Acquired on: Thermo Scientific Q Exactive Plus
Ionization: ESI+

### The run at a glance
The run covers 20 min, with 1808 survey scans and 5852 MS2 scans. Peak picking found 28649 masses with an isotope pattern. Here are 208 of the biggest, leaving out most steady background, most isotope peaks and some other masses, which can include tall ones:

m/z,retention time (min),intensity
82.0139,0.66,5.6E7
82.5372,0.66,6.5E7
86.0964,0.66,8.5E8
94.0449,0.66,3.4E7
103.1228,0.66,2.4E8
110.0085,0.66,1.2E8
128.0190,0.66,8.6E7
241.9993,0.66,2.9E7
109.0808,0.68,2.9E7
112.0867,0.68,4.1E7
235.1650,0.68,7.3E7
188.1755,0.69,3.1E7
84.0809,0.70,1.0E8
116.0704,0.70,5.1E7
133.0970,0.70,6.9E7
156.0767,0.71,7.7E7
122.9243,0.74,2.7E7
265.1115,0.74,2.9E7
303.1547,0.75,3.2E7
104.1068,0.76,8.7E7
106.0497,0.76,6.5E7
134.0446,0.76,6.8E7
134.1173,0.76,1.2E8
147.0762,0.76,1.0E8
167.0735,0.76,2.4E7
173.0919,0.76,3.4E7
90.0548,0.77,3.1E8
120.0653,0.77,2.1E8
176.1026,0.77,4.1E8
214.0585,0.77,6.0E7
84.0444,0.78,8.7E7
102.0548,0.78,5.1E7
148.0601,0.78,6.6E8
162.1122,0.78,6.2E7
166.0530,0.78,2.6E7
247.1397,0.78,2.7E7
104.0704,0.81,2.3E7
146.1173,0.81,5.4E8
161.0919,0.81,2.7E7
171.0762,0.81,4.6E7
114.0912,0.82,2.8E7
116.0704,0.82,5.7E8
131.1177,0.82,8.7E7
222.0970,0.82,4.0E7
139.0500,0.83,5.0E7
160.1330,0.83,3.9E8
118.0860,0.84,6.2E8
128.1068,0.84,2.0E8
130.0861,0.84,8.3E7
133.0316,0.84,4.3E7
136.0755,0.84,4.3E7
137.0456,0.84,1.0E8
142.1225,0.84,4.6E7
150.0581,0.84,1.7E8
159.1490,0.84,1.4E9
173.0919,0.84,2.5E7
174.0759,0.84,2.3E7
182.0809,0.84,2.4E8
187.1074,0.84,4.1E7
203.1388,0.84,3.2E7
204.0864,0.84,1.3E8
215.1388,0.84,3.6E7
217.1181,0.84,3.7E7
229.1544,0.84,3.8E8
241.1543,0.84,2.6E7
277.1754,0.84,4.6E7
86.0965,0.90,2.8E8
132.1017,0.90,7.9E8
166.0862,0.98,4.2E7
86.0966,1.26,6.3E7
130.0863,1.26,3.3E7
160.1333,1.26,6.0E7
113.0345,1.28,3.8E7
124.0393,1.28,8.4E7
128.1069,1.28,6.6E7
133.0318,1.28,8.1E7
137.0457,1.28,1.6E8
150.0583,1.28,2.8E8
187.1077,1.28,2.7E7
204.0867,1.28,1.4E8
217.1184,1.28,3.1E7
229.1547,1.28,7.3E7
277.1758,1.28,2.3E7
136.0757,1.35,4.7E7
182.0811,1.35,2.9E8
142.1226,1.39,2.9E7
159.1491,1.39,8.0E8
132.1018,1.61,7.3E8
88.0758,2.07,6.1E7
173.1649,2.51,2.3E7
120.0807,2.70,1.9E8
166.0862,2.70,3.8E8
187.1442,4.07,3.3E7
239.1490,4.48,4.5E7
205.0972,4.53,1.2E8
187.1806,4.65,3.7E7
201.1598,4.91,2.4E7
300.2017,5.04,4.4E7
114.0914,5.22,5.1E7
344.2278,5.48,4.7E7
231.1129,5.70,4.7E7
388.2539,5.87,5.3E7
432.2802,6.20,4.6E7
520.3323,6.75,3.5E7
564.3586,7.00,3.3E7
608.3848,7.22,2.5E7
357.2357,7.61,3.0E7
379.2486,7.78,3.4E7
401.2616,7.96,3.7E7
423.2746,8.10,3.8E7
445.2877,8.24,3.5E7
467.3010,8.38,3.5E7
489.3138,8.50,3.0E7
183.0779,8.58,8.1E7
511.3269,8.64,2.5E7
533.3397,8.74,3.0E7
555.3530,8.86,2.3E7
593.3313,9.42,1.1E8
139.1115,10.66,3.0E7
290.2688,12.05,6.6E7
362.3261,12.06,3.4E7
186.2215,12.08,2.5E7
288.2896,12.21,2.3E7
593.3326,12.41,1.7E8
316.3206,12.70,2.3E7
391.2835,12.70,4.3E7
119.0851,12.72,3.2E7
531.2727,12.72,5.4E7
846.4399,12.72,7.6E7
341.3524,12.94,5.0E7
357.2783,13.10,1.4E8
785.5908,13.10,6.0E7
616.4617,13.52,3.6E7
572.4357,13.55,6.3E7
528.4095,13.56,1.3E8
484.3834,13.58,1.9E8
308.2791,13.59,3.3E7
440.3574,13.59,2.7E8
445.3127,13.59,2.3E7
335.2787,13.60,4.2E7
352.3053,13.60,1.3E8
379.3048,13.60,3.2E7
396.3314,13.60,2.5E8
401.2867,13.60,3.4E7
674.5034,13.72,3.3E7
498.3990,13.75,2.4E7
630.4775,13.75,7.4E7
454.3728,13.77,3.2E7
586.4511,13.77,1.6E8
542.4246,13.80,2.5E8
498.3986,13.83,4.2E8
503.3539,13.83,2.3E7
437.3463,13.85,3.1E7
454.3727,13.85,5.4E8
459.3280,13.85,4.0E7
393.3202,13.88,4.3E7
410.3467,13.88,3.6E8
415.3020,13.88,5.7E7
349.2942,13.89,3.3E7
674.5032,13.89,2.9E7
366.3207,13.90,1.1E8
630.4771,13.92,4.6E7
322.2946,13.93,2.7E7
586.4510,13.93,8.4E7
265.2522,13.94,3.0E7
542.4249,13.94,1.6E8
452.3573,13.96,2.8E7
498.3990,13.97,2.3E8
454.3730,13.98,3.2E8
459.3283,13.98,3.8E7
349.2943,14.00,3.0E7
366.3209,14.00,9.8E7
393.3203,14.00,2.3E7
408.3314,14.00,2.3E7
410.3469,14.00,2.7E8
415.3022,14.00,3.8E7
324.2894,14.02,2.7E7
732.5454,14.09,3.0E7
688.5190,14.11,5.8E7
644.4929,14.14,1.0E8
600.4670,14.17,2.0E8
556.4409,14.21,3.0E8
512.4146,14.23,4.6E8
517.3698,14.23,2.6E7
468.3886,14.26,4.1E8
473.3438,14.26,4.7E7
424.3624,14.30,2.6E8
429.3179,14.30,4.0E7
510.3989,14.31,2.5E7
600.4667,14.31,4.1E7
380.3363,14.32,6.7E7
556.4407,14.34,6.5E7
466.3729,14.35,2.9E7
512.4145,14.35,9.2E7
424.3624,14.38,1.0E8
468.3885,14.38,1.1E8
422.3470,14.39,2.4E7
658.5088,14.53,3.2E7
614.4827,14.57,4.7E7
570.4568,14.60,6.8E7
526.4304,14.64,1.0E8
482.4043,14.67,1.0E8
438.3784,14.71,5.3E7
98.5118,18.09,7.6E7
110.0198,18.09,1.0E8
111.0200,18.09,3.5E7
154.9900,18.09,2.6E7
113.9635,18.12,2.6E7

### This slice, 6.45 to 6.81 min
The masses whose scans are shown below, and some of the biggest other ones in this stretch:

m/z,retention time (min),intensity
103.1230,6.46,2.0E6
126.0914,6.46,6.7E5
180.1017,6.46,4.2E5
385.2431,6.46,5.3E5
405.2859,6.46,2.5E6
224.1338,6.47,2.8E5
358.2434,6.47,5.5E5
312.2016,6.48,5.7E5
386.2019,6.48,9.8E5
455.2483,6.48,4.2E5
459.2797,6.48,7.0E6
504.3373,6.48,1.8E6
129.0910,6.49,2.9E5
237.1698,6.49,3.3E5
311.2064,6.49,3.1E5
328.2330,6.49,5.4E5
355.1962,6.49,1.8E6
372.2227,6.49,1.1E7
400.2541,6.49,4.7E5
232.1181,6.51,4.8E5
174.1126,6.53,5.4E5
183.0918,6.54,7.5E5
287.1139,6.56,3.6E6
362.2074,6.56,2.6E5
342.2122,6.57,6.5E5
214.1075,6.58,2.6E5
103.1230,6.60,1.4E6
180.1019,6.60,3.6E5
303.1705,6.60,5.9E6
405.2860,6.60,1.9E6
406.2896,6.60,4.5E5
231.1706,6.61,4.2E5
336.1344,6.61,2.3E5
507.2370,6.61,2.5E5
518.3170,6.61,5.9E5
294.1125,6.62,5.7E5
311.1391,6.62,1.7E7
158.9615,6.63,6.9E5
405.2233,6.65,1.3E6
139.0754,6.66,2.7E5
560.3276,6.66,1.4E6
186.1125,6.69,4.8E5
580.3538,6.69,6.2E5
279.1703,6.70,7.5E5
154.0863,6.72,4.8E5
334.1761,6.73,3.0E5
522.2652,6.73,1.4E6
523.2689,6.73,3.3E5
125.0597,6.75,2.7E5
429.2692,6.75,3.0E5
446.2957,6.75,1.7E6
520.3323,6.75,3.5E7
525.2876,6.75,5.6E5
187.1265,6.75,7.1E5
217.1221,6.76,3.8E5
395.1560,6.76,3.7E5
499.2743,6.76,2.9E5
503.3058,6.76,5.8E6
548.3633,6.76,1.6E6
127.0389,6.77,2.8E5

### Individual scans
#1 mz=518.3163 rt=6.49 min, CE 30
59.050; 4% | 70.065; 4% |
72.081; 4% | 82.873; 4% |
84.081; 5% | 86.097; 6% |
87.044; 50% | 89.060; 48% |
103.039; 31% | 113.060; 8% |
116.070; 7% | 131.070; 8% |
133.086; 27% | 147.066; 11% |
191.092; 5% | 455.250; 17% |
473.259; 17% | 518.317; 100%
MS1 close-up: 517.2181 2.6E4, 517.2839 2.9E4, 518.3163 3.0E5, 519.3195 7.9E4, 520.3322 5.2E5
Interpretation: C22H48NO12+; most likely C22H44O12 as [M+NH4]+. No structure assigned. Class: Carboxylic acids and derivatives.
Peaks: 59.050: C3H7O+ | 87.044: C4H7O2+ | 89.060: C4H9O2+ | 103.039: C4H7O3+ | 113.060: C6H9O2+ | 131.070: C6H11O3+ | 133.086: C6H13O3+ | 147.066: C6H11O4+ | 191.092: C8H15O5+ | 455.250: C20H39O11+ | 473.259: C20H41O12+ | 518.317: C22H48NO12+ precursor
Structure candidates for C22H44O12 [M+NH4]+, most likely first: CCOC(=O)COCCOCCOCCOCCOCCOCCOCCOCCOCCO (in silico), p=0.20 | COC(=O)CCOCCOCCOCCOCCOCCOCCOCCOCCOCCO, p=0.03 | none of these, p=0.77

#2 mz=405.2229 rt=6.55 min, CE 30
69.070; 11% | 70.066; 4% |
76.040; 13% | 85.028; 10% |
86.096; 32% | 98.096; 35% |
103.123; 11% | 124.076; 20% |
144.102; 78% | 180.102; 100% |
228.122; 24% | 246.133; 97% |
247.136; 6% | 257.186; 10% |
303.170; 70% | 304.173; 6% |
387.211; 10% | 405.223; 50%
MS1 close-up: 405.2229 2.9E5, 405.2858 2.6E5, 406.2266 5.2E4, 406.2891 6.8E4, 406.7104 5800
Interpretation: C18H33N2O8+; most likely C18H32N2O8 as [M+H]+. No structure assigned. Class: Carboxylic acids and derivatives.
Peaks: 69.070: C5H9+ | 70.066: C4H8N+ | 76.040: C2H6NO2+ | 85.028: C4H5O2+ | 86.096: C5H12N+ | 98.096: C6H12N+ | 103.123: C5H15N2+ | 124.076: C7H10NO+ | 144.102: C7H14NO2+ | 180.102: C10H14NO2+ | 228.122: C11H18NO4+ | 246.133: C11H20NO5+ | 257.186: C13H25N2O3+ | 303.170: C17H23N2O3+ | 405.223: C18H33N2O8+ precursor

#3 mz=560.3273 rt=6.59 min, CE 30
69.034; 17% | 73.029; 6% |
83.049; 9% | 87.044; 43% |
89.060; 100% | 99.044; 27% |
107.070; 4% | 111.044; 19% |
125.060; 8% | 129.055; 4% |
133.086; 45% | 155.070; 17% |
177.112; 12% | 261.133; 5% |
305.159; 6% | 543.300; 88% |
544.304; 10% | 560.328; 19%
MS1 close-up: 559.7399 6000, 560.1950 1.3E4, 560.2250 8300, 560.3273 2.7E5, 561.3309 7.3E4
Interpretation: C24H50NO13+; most likely C24H46O13 as [M+NH4]+. No structure assigned.
Peaks: 69.034: C4H5O+ | 73.029: C3H5O2+ | 83.049: C5H7O+ | 87.044: C4H7O2+ | 89.060: C4H9O2+ | 99.044: C5H7O2+ | 111.044: C6H7O2+ | 125.060: C7H9O2+ | 129.055: C6H9O3+ | 133.086: C6H13O3+ | 155.070: C8H11O3+ | 177.112: C8H17O4+ | 261.133: C12H21O6+ | 305.159: C14H25O7+ | 543.300: C24H47O13+ | 560.328: C24H50NO13+ precursor

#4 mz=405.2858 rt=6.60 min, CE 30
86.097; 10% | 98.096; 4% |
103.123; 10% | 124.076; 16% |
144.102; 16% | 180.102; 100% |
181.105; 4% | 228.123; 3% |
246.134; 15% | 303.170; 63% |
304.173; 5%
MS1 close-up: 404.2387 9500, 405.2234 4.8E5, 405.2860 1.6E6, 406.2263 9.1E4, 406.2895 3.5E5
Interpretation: Formula candidates: C22H37N4O3+ 0.81. If right, neutral C22H36N4O3, [M+H]+. Assuming C22H37N4O3+: assigned product ions: 303.170 C17H23N2O3+, 180.102 C10H14NO2+, 144.102 C7H14NO2+, 124.076 C7H10NO+, 103.123 C5H15N2+, 86.097 C5H12N+.

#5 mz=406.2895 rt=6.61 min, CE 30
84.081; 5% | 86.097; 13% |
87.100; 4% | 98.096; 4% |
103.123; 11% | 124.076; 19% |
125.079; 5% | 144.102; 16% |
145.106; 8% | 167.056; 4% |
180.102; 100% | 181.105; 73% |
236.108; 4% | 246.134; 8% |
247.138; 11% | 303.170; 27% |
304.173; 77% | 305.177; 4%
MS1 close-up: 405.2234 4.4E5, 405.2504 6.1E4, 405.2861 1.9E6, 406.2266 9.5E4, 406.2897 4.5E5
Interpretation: By mass alone: 144.102 C7H14NO2+, 124.076 C7H10NO+, 103.123 C5H15N2+, 86.097 C5H12N+, 84.081 C5H10N+.

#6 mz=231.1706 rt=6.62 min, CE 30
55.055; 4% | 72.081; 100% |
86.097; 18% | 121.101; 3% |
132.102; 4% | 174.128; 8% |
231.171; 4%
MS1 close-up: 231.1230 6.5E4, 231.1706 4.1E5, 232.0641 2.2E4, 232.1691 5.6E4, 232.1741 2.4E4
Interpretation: C11H23N2O3+; most likely C11H22N2O3 as [M+H]+. No structure assigned. Class: Carboxylic acids and derivatives.
Peaks: 55.055: C4H7+ | 72.081: C4H10N+ | 86.097: C5H12N+ | 132.102: C6H14NO2+ | 231.171: C11H23N2O3+ precursor
Structure candidates for C11H22N2O3 [M+H]+, most likely first: Valylleucine, CC(C)CC(NC(=O)C(N)C(C)C)C(=O)O, p=0.08 | ValylIsoleucine, CCC(C)C(NC(=O)C(N)C(C)C)C(=O)O, p=0.05 | none of these, p=0.87

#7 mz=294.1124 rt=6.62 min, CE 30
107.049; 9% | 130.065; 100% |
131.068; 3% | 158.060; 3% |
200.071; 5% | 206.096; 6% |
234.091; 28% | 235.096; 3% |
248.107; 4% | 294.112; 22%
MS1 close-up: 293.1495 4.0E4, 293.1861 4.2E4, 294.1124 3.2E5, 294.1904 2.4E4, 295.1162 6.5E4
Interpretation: C18H16NO3+; most likely C18H15NO3 as [M+H]+. No structure assigned.
Peaks: 107.049: C7H7O+ | 130.065: C9H8N+ | 200.071: C12H10NO2+ | 206.096: C15H12N+ | 234.091: C16H12NO+ | 294.112: C18H16NO3+ precursor

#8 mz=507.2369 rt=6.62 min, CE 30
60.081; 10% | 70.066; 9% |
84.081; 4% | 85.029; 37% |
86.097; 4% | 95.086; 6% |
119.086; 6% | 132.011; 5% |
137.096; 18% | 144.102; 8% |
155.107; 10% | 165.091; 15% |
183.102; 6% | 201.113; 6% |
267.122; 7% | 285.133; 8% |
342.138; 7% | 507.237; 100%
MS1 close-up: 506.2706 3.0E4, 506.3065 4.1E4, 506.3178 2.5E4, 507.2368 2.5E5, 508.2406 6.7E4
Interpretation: By mass alone: 155.107 C9H15O2+, 144.102 C7H14NO2+, 137.096 C9H13O+, 119.086 C9H11+, 95.086 C7H11+, 86.097 C5H12N+, 85.029 C4H5O2+, 84.081 C5H10N+, 70.066 C4H8N+, 60.081 C3H10N+. Formula candidates: C22H39N2O9S+ 0.14.

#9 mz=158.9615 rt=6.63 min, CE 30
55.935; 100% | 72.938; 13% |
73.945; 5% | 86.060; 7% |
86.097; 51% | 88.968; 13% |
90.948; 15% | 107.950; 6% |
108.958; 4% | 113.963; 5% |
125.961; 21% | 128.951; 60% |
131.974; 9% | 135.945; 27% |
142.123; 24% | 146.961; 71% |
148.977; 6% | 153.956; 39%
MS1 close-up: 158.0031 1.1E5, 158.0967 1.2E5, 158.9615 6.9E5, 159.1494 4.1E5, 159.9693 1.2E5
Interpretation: Reads as salt cluster ion.

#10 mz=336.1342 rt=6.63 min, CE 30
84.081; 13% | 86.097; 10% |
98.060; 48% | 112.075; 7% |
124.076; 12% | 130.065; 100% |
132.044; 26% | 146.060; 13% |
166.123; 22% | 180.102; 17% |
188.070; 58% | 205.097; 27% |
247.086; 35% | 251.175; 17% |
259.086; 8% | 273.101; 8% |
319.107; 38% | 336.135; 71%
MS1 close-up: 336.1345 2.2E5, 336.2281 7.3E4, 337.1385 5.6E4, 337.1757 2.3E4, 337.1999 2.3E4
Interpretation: Best ion formula, uncertain: C19H18N3O3+.
Peaks: 84.081: C5H10N+ | 98.060: C5H8NO+ | 112.075: C6H10NO+ | 124.076: C7H10NO+ | 130.065: C9H8N+ | 132.044: C8H6NO+ | 146.060: C9H8NO+ | 188.070: C11H10NO2+ | 205.097: C11H13N2O2+ | 247.086: C16H11N2O+ | 259.086: C17H11N2O+ | 319.107: C19H15N2O3+ | 336.135: C19H18N3O3+ precursor

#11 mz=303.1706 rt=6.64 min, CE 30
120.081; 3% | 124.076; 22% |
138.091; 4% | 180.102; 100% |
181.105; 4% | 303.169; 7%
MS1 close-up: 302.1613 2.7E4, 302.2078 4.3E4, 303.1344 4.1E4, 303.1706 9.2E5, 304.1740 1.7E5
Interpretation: Best ion formula, uncertain: C17H23N2O3+.
Peaks: 124.076: C7H10NO+ | 180.102: C10H14NO2+ | 303.169: C17H23N2O3+ precursor

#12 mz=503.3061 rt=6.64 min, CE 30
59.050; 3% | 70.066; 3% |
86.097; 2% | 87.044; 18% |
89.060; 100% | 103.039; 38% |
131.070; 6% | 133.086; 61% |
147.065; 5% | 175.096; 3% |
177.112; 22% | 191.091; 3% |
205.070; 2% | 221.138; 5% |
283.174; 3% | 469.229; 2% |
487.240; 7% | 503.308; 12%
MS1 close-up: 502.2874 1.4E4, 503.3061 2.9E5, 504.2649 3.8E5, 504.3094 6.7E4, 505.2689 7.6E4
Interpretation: Formula C22H46O12, ion [M+H]+. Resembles undecaethylene glycol (OCCOCCOCCOCCOCCOCCOCCOCCOCCOCCOCCO) but not peak for peak; possibly an isomer. Class: Organooxygen compounds.
Peaks: 87.044: C4H7O2+ | 89.060: C4H9O2+ | 131.070: C6H11O3+ | 133.086: C6H13O3+ | 175.096: C8H15O4+ | 177.112: C8H17O4+ | 221.138: C10H21O5+ | 503.308: C22H47O12+ precursor

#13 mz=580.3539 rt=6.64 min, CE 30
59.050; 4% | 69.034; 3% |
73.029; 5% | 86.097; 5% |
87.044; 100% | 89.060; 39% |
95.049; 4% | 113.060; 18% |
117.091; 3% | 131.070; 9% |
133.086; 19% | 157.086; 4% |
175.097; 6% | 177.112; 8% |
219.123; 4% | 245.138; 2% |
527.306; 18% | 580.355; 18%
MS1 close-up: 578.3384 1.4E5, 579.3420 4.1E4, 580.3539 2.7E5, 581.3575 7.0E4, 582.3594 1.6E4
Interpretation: Best ion formula, uncertain: C24H54NO14+. Class: Organooxygen compounds.
Peaks: 59.050: C3H7O+ | 73.029: C3H5O2+ | 87.044: C4H7O2+ | 89.060: C4H9O2+ | 113.060: C6H9O2+ | 131.070: C6H11O3+ | 133.086: C6H13O3+ | 175.097: C8H15O4+ | 177.112: C8H17O4+ | 527.306: C24H47O12+ | 580.355: C24H54NO14+ precursor
Structure candidates for C24H50O14 [M+NH4]+, most likely first: OCCOCCOCCOCCOCCOCCOCCOCCOCCOCCOCCOCCOO, p=0.20 | OCCOCCOCCOCCOCCOCCOOCCOCCOCCOCCOCCOCCO, p=0.04 | none of these, p=0.76

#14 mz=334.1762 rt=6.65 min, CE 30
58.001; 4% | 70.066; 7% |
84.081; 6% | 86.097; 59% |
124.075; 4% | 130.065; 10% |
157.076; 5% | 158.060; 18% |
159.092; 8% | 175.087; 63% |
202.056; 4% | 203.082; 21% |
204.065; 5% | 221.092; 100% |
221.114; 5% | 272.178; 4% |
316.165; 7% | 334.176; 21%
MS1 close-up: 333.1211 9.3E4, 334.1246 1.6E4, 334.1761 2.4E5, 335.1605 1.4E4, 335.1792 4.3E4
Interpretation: C17H24N3O4+; most likely C17H23N3O4 as [M+H]+. No structure assigned. Class: Carboxylic acids and derivatives.
Peaks: 70.066: C4H8N+ | 84.081: C5H10N+ | 86.097: C5H12N+ | 124.075: C7H10NO+ | 130.065: C9H8N+ | 157.076: C10H9N2+ | 158.060: C10H8NO+ | 159.092: C10H11N2+ | 175.087: C10H11N2O+ | 203.082: C11H11N2O2+ | 204.065: C11H10NO3+ | 221.092: C11H13N2O3+ | 316.165: C17H22N3O3+ | 334.176: C17H24N3O4+ precursor
Structure candidates for C17H23N3O4 [M+H]+, most likely first: CC(C)CC(N)C(=O)NC(CC1C(=O)Nc2ccccc21)C(=O)O (in silico), p=0.11 | none of these, p=0.89

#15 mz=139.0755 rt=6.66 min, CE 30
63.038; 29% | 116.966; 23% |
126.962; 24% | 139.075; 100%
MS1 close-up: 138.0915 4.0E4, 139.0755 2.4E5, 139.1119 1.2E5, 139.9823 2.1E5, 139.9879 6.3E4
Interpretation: Best ion formula, uncertain: C8H11O2+.

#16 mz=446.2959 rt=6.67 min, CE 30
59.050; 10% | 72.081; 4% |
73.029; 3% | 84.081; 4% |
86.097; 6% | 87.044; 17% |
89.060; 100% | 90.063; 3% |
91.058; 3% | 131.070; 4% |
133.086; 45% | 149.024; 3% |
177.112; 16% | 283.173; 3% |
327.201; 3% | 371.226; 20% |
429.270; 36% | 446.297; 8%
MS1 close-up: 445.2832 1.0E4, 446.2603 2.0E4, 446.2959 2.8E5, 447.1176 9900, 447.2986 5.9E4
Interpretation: C19H44NO10+; most likely C19H40O10 as [M+NH4]+. No structure assigned. Class: Organooxygen compounds.
Peaks: 59.050: C3H7O+ | 87.044: C4H7O2+ | 89.060: C4H9O2+ | 131.070: C6H11O3+ | 133.086: C6H13O3+ | 177.112: C8H17O4+ | 371.226: C16H35O9+ | 429.270: C19H41O10+ | 446.297: C19H44NO10+ precursor
Structure candidates for C19H40O10 [M+NH4]+, most likely first: CC(O)COCCOCCOCCOCCOCCOCCOCCOCCO, p=0.27 | CC(CO)OCCOCCOCCOCCOCCOCCOCCOCCO (in silico), p=0.09 | nonaethylene glycol monomethyl ether, COCCOCCOCCOCCOCCOCCOCCOCCOCCO, p=0.07 | OCCCOCCOCCOCCOCCOCCOCCOCCOCCO (in silico), p=0.04 | none of these, p=0.53

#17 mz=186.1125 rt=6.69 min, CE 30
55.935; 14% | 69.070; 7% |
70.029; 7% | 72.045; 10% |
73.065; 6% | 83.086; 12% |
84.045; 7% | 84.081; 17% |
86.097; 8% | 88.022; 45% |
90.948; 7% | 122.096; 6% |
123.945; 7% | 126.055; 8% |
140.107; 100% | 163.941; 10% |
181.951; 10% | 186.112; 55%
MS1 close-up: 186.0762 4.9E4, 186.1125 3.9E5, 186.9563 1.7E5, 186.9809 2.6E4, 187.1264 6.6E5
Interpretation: Composition C9H16NO3+; not identified further.
Peaks: 69.070: C5H9+ | 70.029: C3H4NO+ | 72.045: C3H6NO+ | 73.065: C4H9O+ | 83.086: C6H11+ | 84.045: C4H6NO+ | 84.081: C5H10N+ | 86.097: C5H12N+ | 122.096: C8H12N+ | 126.055: C6H8NO2+ | 140.107: C8H14NO+ | 186.112: C9H16NO3+ precursor

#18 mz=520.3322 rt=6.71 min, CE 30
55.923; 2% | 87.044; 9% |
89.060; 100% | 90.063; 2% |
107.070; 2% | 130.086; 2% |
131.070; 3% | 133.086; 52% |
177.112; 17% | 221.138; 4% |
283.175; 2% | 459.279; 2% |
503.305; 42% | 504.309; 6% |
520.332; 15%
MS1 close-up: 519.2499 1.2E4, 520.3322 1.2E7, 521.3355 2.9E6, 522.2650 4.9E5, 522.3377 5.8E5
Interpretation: Comes out with scan 12, and the two masses fit one molecule, C22H46O12, as [M+H]+ there and [M+NH4]+ here. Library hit: undecaethylene glycol; C22H46O12; [M+NH4]+; OCCOCCOCCOCCOCCOCCOCCOCCOCCOCCOCCO. (Organic oxygen compounds > Organooxygen compounds).
Peaks: 87.044: C4H7O2+ | 89.060: C4H9O2+ | 131.070: C6H11O3+ | 133.086: C6H13O3+ | 177.112: C8H17O4+ | 221.138: C10H21O5+ | 503.305: C22H47O12+ | 520.332: C22H50NO12+ precursor

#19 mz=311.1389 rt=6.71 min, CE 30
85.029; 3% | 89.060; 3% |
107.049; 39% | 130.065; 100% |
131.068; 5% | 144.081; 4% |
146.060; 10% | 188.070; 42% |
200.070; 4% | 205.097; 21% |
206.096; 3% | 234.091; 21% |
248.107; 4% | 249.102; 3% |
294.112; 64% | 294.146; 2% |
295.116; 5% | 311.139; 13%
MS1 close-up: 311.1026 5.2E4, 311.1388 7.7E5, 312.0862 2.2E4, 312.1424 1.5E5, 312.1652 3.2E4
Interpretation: Tentatively O=C(O)C(Cc1c[nH]c2ccccc12)NCc1ccc(O)cc1 or a related isomer (C18H18N2O3, [M+H]+).
Peaks: 107.049: C7H7O+ | 130.065: C9H8N+ | 146.060: C9H8NO+ | 188.070: C11H10NO2+ | 200.070: C12H10NO2+ | 205.097: C11H13N2O2+ | 234.091: C16H12NO+ | 294.112: C18H16NO3+ | 311.139: C18H19N2O3+ precursor
Structure candidates for C18H18N2O3 [M+H]+, most likely first: O=C(O)C(Cc1c[nH]c2ccccc12)NCc1ccc(O)cc1, p=0.31 | none of these, p=0.69

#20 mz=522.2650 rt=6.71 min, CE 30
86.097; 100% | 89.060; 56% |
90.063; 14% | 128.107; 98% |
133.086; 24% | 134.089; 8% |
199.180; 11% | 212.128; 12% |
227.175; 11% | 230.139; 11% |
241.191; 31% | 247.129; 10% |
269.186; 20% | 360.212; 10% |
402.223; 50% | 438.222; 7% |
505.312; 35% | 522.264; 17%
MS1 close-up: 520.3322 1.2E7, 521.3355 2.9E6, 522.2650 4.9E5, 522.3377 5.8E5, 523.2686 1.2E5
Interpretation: C22H40N3O11+; most likely C22H39N3O11 as [M+H]+. No structure assigned. The spectrum may be mixed.
Peaks: 86.097: C5H12N+ | 89.060: C4H9O2+ | 128.107: C7H14NO+ | 133.086: C6H13O3+ | 199.180: C11H23N2O+ | 212.128: C11H18NO3+ | 227.175: C12H23N2O2+ | 230.139: C11H20NO4+ | 241.191: C13H25N2O2+ | 247.129: C10H19N2O5+ | 269.186: C14H25N2O3+ | 360.212: C16H30N3O6+ | 402.223: C18H32N3O7+ | 438.222: C21H32N3O7+ | 522.264: C22H40N3O11+ precursor

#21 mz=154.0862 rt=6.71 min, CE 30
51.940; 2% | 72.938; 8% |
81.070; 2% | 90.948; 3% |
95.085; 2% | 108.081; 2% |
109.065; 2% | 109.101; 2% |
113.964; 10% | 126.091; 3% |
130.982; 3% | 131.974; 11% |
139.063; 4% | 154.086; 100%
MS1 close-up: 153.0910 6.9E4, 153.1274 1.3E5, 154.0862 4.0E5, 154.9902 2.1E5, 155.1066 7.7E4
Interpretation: Best ion formula, uncertain: C8H12NO2+. This ion alone may not settle the call.

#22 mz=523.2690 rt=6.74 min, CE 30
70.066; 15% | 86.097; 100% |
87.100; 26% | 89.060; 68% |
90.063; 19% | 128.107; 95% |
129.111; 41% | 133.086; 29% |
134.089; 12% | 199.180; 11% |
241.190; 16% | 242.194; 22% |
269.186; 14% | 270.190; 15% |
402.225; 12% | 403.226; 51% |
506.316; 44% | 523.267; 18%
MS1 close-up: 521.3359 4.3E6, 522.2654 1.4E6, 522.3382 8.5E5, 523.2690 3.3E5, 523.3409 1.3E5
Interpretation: C22H40N3O11+; most likely C22H39N3O11 as [M+H]+. No structure assigned. What was isolated is the M+1 isotope of that ion.

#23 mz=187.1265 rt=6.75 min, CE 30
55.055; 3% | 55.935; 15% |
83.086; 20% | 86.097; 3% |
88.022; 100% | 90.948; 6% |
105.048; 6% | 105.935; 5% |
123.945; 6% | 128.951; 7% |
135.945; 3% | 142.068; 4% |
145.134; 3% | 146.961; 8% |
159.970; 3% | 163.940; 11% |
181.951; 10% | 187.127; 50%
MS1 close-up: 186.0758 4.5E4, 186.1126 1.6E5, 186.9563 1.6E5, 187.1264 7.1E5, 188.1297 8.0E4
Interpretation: Tentatively 3-cyclohexyl-1,1-dimethylthiourea, CN(C)C(=S)NC1CCCCC1 or a related isomer (C9H18N2S, [M+H]+).
Peaks: 83.086: C6H11+ | 88.022: C3H6NS+ | 105.048: C3H9N2S+ | 142.068: C7H12NS+ | 187.127: C9H19N2S+ precursor
Structure candidates for C9H18N2S [M+H]+, most likely first: 3-cyclohexyl-1,1-dimethylthiourea, CN(C)C(=S)NC1CCCCC1, p=0.47 | none of these, p=0.53

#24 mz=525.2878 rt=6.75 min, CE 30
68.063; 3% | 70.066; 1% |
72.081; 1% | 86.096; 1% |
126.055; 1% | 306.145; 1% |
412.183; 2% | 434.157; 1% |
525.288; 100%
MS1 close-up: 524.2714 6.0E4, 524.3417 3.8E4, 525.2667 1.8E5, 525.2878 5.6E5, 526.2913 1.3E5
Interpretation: Elutes with scan 18, and together they fit one molecule, C22H46O12, as [M+NH4]+ there and [M+Na]+ here. From this scan alone: By mass alone: 126.055 C6H8NO2+, 86.096 C5H12N+, 72.081 C4H10N+, 70.066 C4H8N+.

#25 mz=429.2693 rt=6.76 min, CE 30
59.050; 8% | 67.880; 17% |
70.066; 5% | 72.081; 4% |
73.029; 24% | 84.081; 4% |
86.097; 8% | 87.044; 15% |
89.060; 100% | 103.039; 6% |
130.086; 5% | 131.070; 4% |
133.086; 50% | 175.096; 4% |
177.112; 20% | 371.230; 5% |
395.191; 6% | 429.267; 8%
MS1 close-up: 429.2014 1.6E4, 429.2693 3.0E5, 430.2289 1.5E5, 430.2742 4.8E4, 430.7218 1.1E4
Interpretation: Appears at about the same time as scan 16, and together they fit one molecule, C19H40O10, as [M+NH4]+ there and [M+H]+ here. So this ion is probably C19H41O10+.
Peaks: 59.050: C3H7O+ | 73.029: C3H5O2+ | 87.044: C4H7O2+ | 89.060: C4H9O2+ | 103.039: C4H7O3+ | 133.086: C6H13O3+ | 175.096: C8H15O4+ | 177.112: C8H17O4+ | 429.267: C19H41O10+ precursor
Structure candidates for C19H40O10 [M+H]+, most likely first: nonaethylene glycol monomethyl ether, COCCOCCOCCOCCOCCOCCOCCOCCOCCO, p=0.15 | CC(O)COCCOCCOCCOCCOCCOCCOCCOCCO, p=0.07 | CC(CO)OCCOCCOCCOCCOCCOCCOCCOCCO (in silico), p=0.03 | OCCCOCCOCCOCCOCCOCCOCCOCCOCCO (in silico), p=0.03 | none of these, p=0.72

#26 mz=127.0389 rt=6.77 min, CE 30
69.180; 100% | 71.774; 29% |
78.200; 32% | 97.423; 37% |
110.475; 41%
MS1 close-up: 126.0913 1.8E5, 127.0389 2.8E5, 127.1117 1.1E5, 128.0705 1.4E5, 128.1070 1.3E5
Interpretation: Composition C6H7O3+; not identified further. This scan alone may not settle the call. Much of the strong signal is not assigned to this ion. The spectrum may be mixed.

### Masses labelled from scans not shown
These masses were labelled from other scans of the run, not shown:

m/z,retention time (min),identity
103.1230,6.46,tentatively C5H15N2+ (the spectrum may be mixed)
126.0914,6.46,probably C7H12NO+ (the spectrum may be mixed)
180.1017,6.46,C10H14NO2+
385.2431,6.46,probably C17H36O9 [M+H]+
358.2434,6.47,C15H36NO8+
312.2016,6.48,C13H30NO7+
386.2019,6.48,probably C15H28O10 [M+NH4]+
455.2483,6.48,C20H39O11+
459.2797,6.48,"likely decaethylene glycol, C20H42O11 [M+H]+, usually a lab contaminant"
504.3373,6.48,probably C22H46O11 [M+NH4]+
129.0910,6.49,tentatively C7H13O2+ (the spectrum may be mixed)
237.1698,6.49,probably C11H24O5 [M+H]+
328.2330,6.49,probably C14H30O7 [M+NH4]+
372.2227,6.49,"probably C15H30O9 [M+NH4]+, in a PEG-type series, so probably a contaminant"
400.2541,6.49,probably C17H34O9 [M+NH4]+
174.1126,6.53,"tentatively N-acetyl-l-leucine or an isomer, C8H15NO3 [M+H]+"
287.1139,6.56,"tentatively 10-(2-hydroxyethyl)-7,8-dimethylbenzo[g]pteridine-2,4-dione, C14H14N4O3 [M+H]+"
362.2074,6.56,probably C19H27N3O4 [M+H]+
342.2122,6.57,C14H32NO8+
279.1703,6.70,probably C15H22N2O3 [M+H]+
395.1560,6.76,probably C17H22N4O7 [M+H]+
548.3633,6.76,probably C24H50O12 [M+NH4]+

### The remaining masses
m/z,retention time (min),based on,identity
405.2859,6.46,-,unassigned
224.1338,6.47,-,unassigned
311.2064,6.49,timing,probably [M+H]+ of the molecule that gives 328.2330 (C14H30O7)
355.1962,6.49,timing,"probably [M+H]+ of the molecule that gives 372.2227 (C15H30O9), in a PEG-type series, so probably a contaminant"
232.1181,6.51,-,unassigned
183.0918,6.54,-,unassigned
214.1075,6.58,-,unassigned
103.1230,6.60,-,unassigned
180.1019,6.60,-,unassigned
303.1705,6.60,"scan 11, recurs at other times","tentatively C17H23N2O3+ (perhaps background, or a peak's tail)"
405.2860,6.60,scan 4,unassigned
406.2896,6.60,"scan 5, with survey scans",probably an isotope peak of 405.2860
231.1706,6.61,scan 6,probably C11H22N2O3 [M+H]+
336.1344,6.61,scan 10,tentatively C19H18N3O3+
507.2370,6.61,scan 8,unassigned
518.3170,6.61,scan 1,probably C22H44O12 [M+NH4]+
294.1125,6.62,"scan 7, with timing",probably [M+H-NH3]+ of the molecule that gives 311.1391 (tentatively O=C(O)C(Cc1c[nH]c2ccccc12)NCc1ccc(O)cc1 or an isomer)
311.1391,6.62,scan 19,"tentatively O=C(O)C(Cc1c[nH]c2ccccc12)NCc1ccc(O)cc1 or an isomer, C18H18N2O3 [M+H]+"
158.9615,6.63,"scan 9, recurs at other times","probably a salt cluster ion (perhaps background, or a peak's tail)"
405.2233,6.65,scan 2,probably C18H32N2O8 [M+H]+
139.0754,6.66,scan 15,tentatively C8H11O2+
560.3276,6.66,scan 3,probably C24H46O13 [M+NH4]+
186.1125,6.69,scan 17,C9H16NO3+
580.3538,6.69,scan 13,tentatively C24H54NO14+
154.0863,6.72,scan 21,tentatively C8H12NO2+
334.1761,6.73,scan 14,probably C17H23N3O4 [M+H]+
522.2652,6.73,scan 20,probably C22H39N3O11 [M+H]+ (the spectrum may be mixed)
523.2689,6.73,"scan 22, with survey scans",probably an isotope peak of 522.2652
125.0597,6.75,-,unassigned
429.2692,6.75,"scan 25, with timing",probably [M+H]+ of the molecule that gives 446.2957 (C19H40O10)
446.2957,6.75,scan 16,probably C19H40O10 [M+NH4]+
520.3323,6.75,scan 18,"putatively undecaethylene glycol, C22H46O12 [M+NH4]+, usually a lab contaminant"
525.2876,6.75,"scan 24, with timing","probably [M+Na]+ of the molecule that gives 520.3323 (putatively undecaethylene glycol), usually a lab contaminant"
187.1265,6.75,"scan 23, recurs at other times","tentatively 3-cyclohexyl-1,1-dimethylthiourea or an isomer, C9H18N2S [M+H]+ (perhaps background, or a peak's tail)"
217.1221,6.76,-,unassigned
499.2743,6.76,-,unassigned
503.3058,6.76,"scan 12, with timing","probably [M+H]+ of the molecule that gives 520.3323 (putatively undecaethylene glycol), usually a lab contaminant"
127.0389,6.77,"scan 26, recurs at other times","probably C6H7O3+ (the spectrum may be mixed) (perhaps background, or a peak's tail)"

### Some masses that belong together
- At 6.49 min, 2 masses probably come from one molecule, C15H30O9, in a PEG-type series, so probably a contaminant: 372.2227 [M+NH4]+ and 355.1962 [M+H]+.
- At 6.49 min, 2 masses probably come from one molecule, C14H30O7: 328.2330 [M+NH4]+ and 311.2064 [M+H]+.
- At 6.62 min, 2 masses probably come from one molecule, tentatively O=C(O)C(Cc1c[nH]c2ccccc12)NCc1ccc(O)cc1 or an isomer (C18H18N2O3): 311.1391 [M+H]+ and 294.1125 [M+H-NH3]+.
- At 6.75 min, 3 masses probably come from one molecule, putatively undecaethylene glycol (C22H46O12), usually a lab contaminant: 520.3323 [M+NH4]+, 503.3058 [M+H]+ and 525.2876 [M+Na]+.
- At 6.75 min, 2 masses probably come from one molecule, C19H40O10: 446.2957 [M+NH4]+ and 429.2692 [M+H]+.